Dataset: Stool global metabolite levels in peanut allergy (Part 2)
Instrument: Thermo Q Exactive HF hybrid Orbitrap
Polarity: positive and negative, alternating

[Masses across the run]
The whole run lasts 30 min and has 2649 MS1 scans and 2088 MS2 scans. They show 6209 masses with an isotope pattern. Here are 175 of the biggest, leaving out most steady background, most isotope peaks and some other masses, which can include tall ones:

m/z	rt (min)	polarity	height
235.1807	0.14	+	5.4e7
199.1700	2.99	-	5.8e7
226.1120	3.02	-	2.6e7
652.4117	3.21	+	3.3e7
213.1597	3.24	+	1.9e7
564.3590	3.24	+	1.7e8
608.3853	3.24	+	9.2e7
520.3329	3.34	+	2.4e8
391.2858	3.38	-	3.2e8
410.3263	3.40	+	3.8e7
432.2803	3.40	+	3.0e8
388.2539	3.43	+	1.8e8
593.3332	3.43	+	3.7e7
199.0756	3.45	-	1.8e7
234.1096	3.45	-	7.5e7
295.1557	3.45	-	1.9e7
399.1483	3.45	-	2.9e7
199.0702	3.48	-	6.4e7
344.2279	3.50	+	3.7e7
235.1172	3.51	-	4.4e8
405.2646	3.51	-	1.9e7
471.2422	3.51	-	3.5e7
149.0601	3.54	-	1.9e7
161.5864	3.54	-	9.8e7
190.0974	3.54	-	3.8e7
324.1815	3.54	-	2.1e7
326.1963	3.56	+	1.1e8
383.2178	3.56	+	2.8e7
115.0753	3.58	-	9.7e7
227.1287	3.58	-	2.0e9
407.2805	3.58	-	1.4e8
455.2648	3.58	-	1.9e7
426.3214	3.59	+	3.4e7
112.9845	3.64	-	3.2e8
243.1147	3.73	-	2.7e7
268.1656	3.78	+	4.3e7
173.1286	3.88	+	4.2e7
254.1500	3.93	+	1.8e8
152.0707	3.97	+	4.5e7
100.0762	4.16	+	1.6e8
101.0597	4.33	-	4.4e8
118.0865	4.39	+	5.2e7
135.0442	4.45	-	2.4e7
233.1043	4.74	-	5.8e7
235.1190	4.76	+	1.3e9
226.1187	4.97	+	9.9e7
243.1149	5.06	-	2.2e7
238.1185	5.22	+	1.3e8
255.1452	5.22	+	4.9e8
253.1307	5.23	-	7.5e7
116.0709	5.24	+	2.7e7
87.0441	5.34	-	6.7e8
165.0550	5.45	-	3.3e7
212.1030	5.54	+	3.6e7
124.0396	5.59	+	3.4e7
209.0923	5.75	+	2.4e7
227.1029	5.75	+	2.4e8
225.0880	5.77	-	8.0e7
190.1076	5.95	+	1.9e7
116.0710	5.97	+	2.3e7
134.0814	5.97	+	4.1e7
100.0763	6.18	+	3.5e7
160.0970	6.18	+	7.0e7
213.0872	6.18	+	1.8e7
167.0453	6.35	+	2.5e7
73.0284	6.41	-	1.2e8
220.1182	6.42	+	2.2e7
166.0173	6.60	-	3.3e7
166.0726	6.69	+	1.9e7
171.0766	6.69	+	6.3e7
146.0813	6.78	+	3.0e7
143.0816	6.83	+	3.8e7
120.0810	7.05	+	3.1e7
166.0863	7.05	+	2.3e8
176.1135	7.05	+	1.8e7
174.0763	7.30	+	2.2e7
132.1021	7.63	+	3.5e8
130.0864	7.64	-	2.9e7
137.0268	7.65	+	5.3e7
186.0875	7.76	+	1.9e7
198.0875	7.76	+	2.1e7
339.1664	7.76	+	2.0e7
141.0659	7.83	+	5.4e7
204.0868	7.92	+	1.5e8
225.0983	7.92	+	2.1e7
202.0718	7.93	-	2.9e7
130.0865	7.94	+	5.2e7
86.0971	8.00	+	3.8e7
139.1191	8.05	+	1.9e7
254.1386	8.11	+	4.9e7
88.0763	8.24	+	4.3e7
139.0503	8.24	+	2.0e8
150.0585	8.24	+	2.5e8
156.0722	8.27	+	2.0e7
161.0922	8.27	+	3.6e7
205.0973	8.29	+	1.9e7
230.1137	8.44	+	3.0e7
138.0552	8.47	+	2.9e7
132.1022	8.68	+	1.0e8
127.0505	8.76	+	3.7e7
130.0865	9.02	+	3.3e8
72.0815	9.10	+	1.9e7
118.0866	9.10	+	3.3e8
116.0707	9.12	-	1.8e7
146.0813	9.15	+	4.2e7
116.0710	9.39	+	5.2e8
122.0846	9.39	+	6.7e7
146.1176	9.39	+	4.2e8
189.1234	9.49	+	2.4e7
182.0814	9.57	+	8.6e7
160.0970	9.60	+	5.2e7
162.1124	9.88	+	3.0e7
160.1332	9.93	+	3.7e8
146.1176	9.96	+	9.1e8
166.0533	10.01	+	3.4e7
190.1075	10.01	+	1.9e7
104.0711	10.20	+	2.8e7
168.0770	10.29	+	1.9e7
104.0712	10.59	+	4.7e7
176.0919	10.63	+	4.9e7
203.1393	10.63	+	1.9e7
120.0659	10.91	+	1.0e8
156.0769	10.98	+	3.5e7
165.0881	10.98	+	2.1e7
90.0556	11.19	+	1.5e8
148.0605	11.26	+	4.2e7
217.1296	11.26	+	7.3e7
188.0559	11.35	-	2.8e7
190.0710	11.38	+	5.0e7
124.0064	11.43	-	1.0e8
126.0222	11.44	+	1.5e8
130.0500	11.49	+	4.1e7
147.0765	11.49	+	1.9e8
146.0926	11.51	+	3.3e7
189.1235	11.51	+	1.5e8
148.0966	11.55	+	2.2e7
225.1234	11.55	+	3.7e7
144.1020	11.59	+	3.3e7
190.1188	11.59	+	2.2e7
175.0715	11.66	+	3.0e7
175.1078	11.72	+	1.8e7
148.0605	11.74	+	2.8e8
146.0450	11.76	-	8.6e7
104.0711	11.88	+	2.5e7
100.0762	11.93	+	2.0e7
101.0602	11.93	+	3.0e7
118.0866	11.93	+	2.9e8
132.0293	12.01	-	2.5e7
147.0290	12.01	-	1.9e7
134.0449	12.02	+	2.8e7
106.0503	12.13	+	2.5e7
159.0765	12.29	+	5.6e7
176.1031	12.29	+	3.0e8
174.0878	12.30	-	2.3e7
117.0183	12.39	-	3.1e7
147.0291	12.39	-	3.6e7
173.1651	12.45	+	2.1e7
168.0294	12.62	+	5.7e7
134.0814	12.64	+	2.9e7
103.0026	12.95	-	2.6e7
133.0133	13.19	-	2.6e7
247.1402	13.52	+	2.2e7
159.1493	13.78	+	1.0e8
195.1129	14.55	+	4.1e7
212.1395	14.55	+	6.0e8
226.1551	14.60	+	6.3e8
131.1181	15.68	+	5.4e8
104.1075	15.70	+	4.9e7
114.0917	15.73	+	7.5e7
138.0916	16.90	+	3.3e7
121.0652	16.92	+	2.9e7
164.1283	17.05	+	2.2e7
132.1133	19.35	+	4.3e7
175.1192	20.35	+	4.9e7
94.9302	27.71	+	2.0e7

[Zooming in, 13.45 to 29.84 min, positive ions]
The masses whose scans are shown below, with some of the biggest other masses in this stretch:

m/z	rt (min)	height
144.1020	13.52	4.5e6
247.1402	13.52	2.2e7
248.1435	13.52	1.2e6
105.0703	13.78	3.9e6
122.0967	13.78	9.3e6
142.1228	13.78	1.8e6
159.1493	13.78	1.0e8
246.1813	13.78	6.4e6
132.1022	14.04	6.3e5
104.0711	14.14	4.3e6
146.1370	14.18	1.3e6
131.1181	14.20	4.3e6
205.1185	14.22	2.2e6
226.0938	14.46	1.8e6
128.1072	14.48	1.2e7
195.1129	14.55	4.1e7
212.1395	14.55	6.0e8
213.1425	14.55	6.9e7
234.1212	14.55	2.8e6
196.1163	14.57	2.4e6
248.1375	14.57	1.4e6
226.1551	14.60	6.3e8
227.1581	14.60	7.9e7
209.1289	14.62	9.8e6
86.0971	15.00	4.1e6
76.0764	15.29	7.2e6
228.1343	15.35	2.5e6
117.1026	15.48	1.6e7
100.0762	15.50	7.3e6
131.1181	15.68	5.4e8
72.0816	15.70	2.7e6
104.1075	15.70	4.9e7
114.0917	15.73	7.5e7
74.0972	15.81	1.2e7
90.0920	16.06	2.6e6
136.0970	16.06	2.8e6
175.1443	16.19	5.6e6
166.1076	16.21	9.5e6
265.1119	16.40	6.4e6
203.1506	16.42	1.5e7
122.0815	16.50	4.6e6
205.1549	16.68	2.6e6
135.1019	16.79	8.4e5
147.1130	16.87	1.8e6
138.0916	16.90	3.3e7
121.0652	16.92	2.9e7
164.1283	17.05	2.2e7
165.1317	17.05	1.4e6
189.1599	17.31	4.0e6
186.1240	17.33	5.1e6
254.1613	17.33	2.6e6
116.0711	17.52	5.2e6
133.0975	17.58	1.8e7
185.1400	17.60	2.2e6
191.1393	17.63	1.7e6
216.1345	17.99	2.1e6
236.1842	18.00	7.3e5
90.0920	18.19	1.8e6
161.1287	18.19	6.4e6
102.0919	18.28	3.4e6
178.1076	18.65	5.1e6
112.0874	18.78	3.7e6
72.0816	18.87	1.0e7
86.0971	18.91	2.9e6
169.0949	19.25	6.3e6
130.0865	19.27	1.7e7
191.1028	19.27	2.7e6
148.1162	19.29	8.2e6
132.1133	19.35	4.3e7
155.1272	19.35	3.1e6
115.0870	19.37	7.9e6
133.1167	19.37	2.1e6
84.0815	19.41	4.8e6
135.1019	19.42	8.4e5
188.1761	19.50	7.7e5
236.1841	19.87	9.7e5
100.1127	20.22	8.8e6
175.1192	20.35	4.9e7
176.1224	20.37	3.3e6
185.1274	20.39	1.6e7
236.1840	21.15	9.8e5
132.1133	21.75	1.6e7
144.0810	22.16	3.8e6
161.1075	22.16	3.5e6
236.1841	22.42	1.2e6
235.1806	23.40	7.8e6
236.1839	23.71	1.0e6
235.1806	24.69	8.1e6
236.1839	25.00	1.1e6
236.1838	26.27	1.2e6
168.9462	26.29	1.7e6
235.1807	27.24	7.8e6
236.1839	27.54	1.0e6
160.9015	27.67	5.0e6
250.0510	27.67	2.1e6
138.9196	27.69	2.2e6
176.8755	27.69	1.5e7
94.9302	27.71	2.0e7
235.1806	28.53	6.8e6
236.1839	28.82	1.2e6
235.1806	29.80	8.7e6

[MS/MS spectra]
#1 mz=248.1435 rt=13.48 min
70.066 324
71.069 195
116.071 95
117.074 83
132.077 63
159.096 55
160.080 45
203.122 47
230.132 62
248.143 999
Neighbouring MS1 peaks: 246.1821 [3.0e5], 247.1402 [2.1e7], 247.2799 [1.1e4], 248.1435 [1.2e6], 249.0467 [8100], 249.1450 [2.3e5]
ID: Ion formula C9H19N4O4+; adduct and structure open. What was isolated is the M+1 isotope of that ion.

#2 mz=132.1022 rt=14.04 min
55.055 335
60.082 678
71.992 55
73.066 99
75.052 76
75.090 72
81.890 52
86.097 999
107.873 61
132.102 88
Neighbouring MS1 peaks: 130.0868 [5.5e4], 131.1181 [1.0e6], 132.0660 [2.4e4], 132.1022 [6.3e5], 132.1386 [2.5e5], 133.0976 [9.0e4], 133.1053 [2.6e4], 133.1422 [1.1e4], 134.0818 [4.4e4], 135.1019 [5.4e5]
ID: C6H14NO2+; most likely C6H13NO2 as [M+H]+. No structure assigned. Confidence 0.89. Likely class: Carboxylic acids and derivatives. This scan alone may not settle the call.
Possible structures for C6H13NO2 [M+H]+ (probability): Isoleucine, CCC(C)C(N)C(=O)O, p=0.27 | Leucine, CC(C)CC(N)C(=O)O, p=0.05 | not listed, p=0.68
Peaks: 55.055 C4H7+ loss of C2H7NO2 | 60.082 C3H10N+ loss of C3H4O2 | 73.066 C4H9O+ loss of C2H5NO | 86.097 C5H12N+ loss of CH2O2 | 132.102 C6H14NO2+ precursor

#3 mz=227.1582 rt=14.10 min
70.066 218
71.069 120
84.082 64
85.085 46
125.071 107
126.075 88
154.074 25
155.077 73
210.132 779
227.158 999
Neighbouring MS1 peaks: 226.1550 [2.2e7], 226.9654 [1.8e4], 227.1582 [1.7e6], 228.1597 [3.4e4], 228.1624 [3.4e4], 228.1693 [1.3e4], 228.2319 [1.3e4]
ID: Ion formula C11H20N3O2+; adduct and structure open. What was isolated is the M+1 isotope of that ion.

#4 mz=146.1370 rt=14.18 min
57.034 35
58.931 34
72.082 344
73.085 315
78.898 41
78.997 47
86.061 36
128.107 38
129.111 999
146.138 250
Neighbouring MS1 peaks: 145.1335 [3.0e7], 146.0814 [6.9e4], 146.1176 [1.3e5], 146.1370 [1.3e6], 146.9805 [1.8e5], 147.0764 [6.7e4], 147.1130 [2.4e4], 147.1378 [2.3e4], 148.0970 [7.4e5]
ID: Losses from the precursor: NH3 to 129.111. No formula scored well. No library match.

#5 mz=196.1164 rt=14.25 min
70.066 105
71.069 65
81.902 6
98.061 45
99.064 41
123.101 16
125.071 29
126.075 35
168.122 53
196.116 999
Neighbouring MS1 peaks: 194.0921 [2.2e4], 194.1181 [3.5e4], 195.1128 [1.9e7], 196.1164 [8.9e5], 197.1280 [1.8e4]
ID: Ion formula C10H15N2O2+; adduct and structure open. What was isolated is the M+1 isotope of that ion.

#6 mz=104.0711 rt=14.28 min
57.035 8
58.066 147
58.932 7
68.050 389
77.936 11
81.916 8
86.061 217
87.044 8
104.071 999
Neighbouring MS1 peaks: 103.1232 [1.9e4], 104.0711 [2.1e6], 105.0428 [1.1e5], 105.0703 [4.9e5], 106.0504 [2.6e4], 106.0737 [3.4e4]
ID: C4H10NO2+; most likely C4H9NO2 as [M+H]+. No structure assigned. Confidence 0.83.
Peaks: 58.066 C3H8N+ loss of CH2O2 | 68.050 C4H6N+ loss of 2 H2O | 86.061 C4H8NO+ loss of H2O | 104.071 C4H10NO2+ precursor

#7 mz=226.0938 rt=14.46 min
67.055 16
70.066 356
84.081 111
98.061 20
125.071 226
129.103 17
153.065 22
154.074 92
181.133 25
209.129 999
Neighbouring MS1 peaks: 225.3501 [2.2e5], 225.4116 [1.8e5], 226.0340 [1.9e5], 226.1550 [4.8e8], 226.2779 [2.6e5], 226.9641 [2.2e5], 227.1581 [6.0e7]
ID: By mass alone: 125.071 C6H9N2O+. No formula scored well. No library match. The spectrum may be mixed.

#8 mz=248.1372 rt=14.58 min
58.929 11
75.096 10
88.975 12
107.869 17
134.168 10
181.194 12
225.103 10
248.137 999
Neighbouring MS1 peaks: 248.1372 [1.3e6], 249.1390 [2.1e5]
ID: Ion formula C11H19N3NaO2+; adduct and structure open. This ion alone may not settle the call.

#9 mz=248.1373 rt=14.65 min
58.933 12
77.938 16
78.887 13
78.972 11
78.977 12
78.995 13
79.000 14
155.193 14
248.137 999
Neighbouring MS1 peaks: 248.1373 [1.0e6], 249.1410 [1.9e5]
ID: Ion formula C11H19N3NaO2+; adduct and structure open. This ion alone may not settle the call.

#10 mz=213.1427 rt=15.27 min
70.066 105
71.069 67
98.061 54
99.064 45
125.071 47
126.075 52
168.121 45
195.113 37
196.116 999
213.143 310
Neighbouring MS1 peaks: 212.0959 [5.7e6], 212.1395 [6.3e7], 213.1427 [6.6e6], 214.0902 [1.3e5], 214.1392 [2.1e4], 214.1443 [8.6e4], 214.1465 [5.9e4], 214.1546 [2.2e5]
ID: Ion formula C10H18N3O2+; adduct and structure open. What was isolated is the M+1 isotope of that ion.

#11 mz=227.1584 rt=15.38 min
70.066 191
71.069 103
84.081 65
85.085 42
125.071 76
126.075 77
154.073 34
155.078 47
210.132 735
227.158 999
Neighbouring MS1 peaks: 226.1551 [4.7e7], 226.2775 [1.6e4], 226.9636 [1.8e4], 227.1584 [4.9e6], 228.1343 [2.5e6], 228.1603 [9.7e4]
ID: Ion formula C11H20N3O2+; adduct and structure open. What was isolated is the M+1 isotope of that ion.

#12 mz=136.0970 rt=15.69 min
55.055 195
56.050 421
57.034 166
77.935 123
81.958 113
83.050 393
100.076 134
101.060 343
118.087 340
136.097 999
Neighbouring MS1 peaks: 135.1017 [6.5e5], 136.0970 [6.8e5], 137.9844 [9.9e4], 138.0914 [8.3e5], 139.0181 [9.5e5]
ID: Losses from the precursor: H2O to 118.087, H2O + NH3 to 101.060, 2 H2O to 100.076. By mass alone: 118.087 C5H12NO2+. No formula scored well. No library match.

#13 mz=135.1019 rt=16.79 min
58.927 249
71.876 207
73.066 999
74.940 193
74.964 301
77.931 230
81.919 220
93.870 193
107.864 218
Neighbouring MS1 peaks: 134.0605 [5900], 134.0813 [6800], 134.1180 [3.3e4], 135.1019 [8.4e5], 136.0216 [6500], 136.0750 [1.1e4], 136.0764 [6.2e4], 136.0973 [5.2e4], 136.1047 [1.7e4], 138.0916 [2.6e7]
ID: C6H15O3+; most likely C6H14O3 as [M+H]+. No structure assigned. Much of the strong signal is not assigned to this ion.

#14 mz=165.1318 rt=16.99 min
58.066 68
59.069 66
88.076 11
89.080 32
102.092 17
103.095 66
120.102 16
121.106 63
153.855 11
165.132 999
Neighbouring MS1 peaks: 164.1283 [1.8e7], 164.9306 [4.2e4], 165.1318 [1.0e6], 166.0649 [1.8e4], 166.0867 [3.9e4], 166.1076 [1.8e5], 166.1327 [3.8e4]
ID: Ion formula C7H18NO3+; adduct and structure open. What was isolated is the M+1 isotope of that ion.

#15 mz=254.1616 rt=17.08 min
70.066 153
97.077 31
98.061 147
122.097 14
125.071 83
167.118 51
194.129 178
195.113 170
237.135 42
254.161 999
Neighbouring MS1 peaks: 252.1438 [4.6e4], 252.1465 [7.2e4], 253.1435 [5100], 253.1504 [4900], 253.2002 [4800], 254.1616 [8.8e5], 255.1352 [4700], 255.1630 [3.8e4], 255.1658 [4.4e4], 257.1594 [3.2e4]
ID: Tentatively Verpacamide A, NC(N)=NCCCC1NC(=O)C2CCCN2C1=O or a related isomer (C11H19N5O2, [M+H]+). Confidence 0.65. Likely class: Carboxylic acids and derivatives.
Peaks: 70.066 C4H8N+ loss of C7H12N4O2 | 97.077 C5H9N2+ loss of C6H11N3O2 | 98.061 C5H8NO+ loss of C6H12N4O | 122.097 C8H12N+ loss of C3H8N4O2 | 125.071 C6H9N2O+ loss of C5H11N3O | 167.118 C9H15N2O+ loss of C2H5N3O | 194.129 C10H16N3O+ loss of CH4N2O | 195.113 C10H15N2O2+ loss of CH5N3 | 237.135 C11H17N4O2+ loss of NH3 | 254.161 C11H20N5O2+ precursor

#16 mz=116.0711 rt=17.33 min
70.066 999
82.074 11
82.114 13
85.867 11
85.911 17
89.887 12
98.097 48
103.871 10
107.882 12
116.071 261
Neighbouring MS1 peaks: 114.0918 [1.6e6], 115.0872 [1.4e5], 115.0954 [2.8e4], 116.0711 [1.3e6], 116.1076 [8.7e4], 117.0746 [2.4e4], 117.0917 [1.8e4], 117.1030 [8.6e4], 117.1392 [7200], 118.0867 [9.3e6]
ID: Ion formula C5H10NO2+; adduct and structure open. Confidence 0.98. Likely class: Carboxylic acids and derivatives. This scan alone may not settle the call.
Possible structures for C5H9NO2 [M+H]+ (probability): Proline, O=C(O)C1CCCN1, p=0.31 | Allylglycine, C=CCC(N)C(=O)O, p=0.03 | not listed, p=0.66
Peaks: 70.066 C4H8N+ loss of CH2O2 | 116.071 C5H10NO2+ precursor

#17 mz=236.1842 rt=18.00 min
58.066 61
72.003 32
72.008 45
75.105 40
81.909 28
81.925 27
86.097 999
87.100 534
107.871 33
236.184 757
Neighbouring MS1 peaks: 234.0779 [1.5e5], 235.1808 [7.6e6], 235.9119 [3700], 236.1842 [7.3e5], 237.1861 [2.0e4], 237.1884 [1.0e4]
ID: C14H23N2O+; most likely C14H22N2O as [M+H]+. No structure assigned. What was isolated is the M+1 isotope of that ion. Confidence 0.87.

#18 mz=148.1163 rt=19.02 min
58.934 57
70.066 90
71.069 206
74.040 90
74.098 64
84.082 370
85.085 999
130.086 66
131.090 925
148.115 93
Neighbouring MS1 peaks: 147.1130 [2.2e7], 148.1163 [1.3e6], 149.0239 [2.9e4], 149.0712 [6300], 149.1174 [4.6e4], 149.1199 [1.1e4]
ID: Losses from the precursor: NH3 to 131.090. No formula scored well. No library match.

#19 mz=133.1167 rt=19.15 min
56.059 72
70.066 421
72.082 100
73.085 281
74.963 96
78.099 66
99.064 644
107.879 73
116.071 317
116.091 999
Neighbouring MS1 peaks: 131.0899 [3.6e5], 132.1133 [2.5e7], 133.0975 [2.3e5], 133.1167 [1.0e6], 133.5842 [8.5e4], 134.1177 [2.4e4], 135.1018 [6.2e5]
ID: Ion formula C5H14N3O+; adduct and structure open. What was isolated is the M+1 isotope of that ion.

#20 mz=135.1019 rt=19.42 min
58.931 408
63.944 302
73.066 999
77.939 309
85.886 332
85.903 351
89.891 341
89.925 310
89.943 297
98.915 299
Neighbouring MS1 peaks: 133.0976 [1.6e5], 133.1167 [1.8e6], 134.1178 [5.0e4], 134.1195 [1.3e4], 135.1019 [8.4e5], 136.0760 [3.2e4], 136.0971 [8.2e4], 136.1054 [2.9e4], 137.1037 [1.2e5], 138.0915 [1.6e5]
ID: Best ion formula, uncertain: C6H15O3+. This scan alone may not settle the call. Much of the strong signal is not assigned to this ion.

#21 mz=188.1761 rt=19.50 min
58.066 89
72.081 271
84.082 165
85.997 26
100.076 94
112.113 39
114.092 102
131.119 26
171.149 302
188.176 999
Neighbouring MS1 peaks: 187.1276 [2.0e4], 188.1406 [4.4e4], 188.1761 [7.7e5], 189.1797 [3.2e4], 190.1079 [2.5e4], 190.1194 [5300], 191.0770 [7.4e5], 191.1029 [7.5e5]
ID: [M+H]+ of C9H21N3O, probably N1-Acetylspermidine, CC(=O)NCCCNCCCCN. Confidence 0.86. Likely class: Carboximidic acids and derivatives.
Possible structures for C9H21N3O [M+H]+ (probability): N1-Acetylspermidine, CC(=O)NCCCNCCCCN, p=0.86 | not listed, p=0.14
Peaks: 58.066 C3H8N+ loss of C6H14N2O | 72.081 C4H10N+ (piece *CCCCN) | 84.082 C5H10N+ loss of C4H12N2O | 100.076 C5H10NO+ (piece *CCCNC(C)=O) | 112.113 C7H14N+ loss of C2H8N2O | 114.092 C6H12NO+ loss of C3H10N2 | 131.119 C6H15N2O+ (piece *CNCCCNC(C)=O) | 171.149 C9H19N2O+ loss of NH3 | 188.176 C9H22N3O+ precursor

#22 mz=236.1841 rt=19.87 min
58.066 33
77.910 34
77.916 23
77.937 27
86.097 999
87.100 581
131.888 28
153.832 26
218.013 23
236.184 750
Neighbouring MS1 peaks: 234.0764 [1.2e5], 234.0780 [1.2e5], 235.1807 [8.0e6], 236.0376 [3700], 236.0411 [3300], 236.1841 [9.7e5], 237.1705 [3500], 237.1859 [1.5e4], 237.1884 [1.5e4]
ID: C14H23N2O+; most likely C14H22N2O as [M+H]+. No structure assigned. What was isolated is the M+1 isotope of that ion. Confidence 0.92.

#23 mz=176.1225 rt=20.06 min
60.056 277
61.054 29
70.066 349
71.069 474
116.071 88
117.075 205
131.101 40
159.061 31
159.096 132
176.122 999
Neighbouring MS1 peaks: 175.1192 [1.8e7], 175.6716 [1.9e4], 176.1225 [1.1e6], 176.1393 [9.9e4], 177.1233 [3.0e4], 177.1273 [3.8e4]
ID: Losses from the precursor: NH3 to 159.096. By mass alone: 70.066 C4H8N+. Possible markers: 70.066 (proline immonium). No formula scored well. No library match.

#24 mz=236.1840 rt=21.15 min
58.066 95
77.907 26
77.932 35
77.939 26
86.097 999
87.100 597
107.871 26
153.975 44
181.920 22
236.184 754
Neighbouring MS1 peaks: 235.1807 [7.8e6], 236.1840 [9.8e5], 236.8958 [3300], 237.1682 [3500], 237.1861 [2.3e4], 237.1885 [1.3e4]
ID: C14H23N2O+; most likely C14H22N2O as [M+H]+. No structure assigned. What was isolated is the M+1 isotope of that ion. Confidence 0.92.

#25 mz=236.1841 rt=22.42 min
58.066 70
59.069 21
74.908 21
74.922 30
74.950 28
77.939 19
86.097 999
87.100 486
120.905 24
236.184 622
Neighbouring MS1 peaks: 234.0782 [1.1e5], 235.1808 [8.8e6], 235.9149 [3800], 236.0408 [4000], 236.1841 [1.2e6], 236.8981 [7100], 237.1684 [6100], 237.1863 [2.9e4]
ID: C14H23N2O+; most likely C14H22N2O as [M+H]+. No structure assigned. What was isolated is the M+1 isotope of that ion. Confidence 0.92.

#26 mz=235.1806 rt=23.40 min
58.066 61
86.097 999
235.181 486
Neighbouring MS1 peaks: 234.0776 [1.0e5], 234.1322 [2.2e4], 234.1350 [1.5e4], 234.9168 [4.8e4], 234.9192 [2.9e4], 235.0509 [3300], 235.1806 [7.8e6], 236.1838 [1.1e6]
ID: C14H23N2O+; most likely C14H22N2O as [M+H]+. No structure assigned. Confidence 0.99.
Peaks: 58.066 C3H8N+ loss of C11H15NO | 86.097 C5H12N+ loss of C9H11NO | 235.181 C14H23N2O+ precursor

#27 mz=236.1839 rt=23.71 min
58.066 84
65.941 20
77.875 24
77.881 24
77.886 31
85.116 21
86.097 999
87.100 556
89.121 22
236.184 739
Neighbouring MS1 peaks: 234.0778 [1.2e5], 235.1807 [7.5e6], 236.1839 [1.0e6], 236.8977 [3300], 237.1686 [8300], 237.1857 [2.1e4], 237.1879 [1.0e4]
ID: C14H23N2O+; most likely C14H22N2O as [M+H]+. No structure assigned. What was isolated is the M+1 isotope of that ion. Confidence 0.92.

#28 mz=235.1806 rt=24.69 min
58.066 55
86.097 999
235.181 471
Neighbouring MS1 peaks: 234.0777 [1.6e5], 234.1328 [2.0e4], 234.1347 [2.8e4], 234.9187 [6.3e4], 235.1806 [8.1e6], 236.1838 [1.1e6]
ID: C14H23N2O+; most likely C14H22N2O as [M+H]+. No structure assigned. Confidence 0.99.
Peaks: 58.066 C3H8N+ loss of C11H15NO | 86.097 C5H12N+ loss of C9H11NO | 235.181 C14H23N2O+ precursor

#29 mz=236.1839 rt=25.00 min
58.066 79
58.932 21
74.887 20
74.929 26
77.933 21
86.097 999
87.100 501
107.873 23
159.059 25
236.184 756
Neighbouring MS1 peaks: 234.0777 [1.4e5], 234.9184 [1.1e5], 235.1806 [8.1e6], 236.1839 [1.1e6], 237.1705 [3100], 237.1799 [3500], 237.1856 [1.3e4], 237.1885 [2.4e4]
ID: C14H23N2O+; most likely C14H22N2O as [M+H]+. No structure assigned. What was isolated is the M+1 isotope of that ion. Confidence 0.92.

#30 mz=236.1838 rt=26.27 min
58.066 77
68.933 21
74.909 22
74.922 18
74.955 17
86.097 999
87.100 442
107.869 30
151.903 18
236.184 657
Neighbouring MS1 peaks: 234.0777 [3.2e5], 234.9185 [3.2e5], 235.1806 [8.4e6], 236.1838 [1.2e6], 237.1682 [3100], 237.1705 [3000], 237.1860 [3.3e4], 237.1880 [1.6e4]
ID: C14H23N2O+; most likely C14H22N2O as [M+H]+. No structure assigned. What was isolated is the M+1 isotope of that ion. Confidence 0.92.

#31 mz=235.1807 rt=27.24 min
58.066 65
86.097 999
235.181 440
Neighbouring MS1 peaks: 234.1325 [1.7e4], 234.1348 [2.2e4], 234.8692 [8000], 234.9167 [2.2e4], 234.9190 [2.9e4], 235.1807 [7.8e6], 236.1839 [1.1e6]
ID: C14H23N2O+; most likely C14H22N2O as [M+H]+. No structure assigned. Confidence 0.99.
Peaks: 58.066 C3H8N+ loss of C11H15NO | 86.097 C5H12N+ loss of C9H11NO | 235.181 C14H23N2O+ precursor

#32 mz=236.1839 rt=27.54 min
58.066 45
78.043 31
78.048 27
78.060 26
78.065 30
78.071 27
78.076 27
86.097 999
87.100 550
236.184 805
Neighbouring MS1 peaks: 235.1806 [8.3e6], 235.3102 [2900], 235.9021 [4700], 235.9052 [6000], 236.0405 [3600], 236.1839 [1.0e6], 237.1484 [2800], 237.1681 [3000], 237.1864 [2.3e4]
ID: C14H23N2O+; most likely C14H22N2O as [M+H]+. No structure assigned. What was isolated is the M+1 isotope of that ion. Confidence 0.92.

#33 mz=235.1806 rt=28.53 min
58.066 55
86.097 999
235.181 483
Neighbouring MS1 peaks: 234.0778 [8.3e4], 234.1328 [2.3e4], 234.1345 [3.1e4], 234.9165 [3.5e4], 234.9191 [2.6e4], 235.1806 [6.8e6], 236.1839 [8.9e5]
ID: C14H23N2O+; most likely C14H22N2O as [M+H]+. No structure assigned. Confidence 0.99.
Peaks: 58.066 C3H8N+ loss of C11H15NO | 86.097 C5H12N+ loss of C9H11NO | 235.181 C14H23N2O+ precursor

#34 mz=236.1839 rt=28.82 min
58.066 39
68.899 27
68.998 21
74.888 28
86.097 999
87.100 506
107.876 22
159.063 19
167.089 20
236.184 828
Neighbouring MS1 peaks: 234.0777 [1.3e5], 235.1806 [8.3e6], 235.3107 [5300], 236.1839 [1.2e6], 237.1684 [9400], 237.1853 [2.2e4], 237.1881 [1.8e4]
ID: C14H23N2O+; most likely C14H22N2O as [M+H]+. No structure assigned. What was isolated is the M+1 isotope of that ion. Confidence 0.92.

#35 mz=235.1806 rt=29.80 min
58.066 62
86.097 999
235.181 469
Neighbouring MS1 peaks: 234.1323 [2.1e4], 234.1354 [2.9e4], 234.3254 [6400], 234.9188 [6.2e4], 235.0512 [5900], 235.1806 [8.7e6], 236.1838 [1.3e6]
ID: C14H23N2O+; most likely C14H22N2O as [M+H]+. No structure assigned. Confidence 0.99.
Peaks: 58.066 C3H8N+ loss of C11H15NO | 86.097 C5H12N+ loss of C9H11NO | 235.181 C14H23N2O+ precursor

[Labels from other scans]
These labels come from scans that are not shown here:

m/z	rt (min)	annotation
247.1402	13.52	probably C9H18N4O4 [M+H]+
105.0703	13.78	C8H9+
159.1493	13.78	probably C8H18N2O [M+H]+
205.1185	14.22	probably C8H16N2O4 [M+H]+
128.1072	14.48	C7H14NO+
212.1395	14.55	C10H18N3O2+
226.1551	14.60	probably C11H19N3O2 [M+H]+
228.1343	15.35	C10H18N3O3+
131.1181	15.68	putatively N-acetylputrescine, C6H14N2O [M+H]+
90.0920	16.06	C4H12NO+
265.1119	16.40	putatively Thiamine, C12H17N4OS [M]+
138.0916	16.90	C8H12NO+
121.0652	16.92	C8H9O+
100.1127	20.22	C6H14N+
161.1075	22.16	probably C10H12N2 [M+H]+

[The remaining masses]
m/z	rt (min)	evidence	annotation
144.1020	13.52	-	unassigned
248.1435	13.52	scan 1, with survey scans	probably an isotope peak of 247.1402
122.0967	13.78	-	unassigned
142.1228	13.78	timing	probably [M+H-NH3]+ of the molecule that gives 159.1493 (C8H18N2O)
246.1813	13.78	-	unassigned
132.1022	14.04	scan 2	probably C6H13NO2 [M+H]+
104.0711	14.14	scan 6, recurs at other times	probably C4H9NO2 [M+H]+ (perhaps background, or a peak's tail)
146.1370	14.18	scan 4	unassigned
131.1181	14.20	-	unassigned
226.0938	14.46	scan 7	unassigned
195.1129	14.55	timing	probably [M+H-NH3]+ of the molecule that gives 212.1395 (C10H17N3O2)
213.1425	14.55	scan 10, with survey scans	probably an isotope peak of 212.1395
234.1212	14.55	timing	probably [M+Na]+ of the molecule that gives 212.1395 (C10H17N3O2)
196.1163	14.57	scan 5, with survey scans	probably an isotope peak of 195.1129
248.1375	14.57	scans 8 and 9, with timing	probably [M+Na]+ of the molecule that gives 226.1551 (C11H19N3O2)
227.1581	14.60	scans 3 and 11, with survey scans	probably an isotope peak of 226.1551
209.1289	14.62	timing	probably [M+H-NH3]+ of the molecule that gives 226.1551 (C11H19N3O2)
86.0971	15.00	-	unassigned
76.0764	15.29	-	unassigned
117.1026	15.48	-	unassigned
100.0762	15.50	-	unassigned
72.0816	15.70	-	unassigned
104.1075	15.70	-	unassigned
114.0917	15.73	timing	probably [M+H-NH3]+ of the molecule that gives 131.1181 (putatively N-acetylputrescine)
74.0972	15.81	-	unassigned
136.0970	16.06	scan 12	unassigned
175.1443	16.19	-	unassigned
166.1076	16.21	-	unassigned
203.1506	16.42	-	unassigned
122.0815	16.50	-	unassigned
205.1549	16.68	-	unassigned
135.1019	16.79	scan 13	probably C6H14O3 [M+H]+ (the spectrum may be mixed)
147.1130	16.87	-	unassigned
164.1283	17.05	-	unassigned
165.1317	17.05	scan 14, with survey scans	probably an isotope peak of 164.1283
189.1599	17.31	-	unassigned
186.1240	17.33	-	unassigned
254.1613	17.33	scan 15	tentatively Verpacamide A or an isomer, C11H19N5O2 [M+H]+
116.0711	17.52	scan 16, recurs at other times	probably C5H10NO2+ (perhaps background, or a peak's tail)
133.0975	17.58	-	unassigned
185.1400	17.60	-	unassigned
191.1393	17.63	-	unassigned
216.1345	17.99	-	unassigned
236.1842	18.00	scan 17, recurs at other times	perhaps an isotope peak of C14H23N2O+ (perhaps background, or a peak's tail)
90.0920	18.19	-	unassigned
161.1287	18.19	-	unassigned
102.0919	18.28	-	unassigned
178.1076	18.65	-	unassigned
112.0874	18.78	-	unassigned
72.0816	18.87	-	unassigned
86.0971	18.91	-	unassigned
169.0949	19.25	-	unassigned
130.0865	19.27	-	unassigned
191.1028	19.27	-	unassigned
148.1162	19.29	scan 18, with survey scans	probably an isotope peak of 147.1130
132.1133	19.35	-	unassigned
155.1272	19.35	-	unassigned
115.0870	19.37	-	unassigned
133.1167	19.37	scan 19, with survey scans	probably an isotope peak of 132.1133
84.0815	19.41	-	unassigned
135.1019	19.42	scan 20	tentatively C6H15O3+ (the spectrum may be mixed)
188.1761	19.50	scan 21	likely N1-Acetylspermidine, C9H21N3O [M+H]+
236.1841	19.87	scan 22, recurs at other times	perhaps an isotope peak of C14H23N2O+ (perhaps background, or a peak's tail)
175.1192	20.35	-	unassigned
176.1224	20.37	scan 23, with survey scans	probably an isotope peak of 175.1192
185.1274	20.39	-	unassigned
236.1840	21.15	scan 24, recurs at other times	perhaps an isotope peak of C14H23N2O+ (perhaps background, or a peak's tail)
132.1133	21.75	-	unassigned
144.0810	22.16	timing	probably [M+H-NH3]+ of the molecule that gives 161.1075 (C10H12N2)
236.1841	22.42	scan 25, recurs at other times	perhaps an isotope peak of C14H23N2O+ (perhaps background, or a peak's tail)
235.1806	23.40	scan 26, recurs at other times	probably C14H22N2O [M+H]+ (perhaps background, or a peak's tail)
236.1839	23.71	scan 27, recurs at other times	perhaps an isotope peak of C14H23N2O+ (perhaps background, or a peak's tail)
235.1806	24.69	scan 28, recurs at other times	probably C14H22N2O [M+H]+ (perhaps background, or a peak's tail)
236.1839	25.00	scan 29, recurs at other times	perhaps an isotope peak of C14H23N2O+ (perhaps background, or a peak's tail)
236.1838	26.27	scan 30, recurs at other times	perhaps an isotope peak of C14H23N2O+ (perhaps background, or a peak's tail)
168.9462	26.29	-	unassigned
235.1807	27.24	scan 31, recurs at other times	probably C14H22N2O [M+H]+ (perhaps background, or a peak's tail)
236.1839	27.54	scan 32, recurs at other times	perhaps an isotope peak of C14H23N2O+ (perhaps background, or a peak's tail)
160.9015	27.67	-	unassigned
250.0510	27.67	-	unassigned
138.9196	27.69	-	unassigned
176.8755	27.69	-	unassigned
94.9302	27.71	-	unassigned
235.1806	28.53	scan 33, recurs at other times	probably C14H22N2O [M+H]+ (perhaps background, or a peak's tail)
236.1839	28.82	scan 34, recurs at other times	perhaps an isotope peak of C14H23N2O+ (perhaps background, or a peak's tail)
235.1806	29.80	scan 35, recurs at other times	probably C14H22N2O [M+H]+ (perhaps background, or a peak's tail)

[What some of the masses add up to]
- At 13.78 min, 2 masses probably come from one molecule, C8H18N2O: 159.1493 [M+H]+ and 142.1228 [M+H-NH3]+.
- At 14.55 min, 3 masses probably come from one molecule, C10H17N3O2: 212.1395 [M+H]+, 234.1212 [M+Na]+ and 195.1129 [M+H-NH3]+.
- At 14.60 min, 3 masses probably come from one molecule, C11H19N3O2: 226.1551 [M+H]+, 248.1375 [M+Na]+ and 209.1289 [M+H-NH3]+.
- At 15.68 min, 2 masses probably come from one molecule, putatively N-acetylputrescine (C6H14N2O): 131.1181 [M+H]+ and 114.0917 [M+H-NH3]+.
- At 22.16 min, 2 masses probably come from one molecule, C10H12N2: 161.1075 [M+H]+ and 144.0810 [M+H-NH3]+.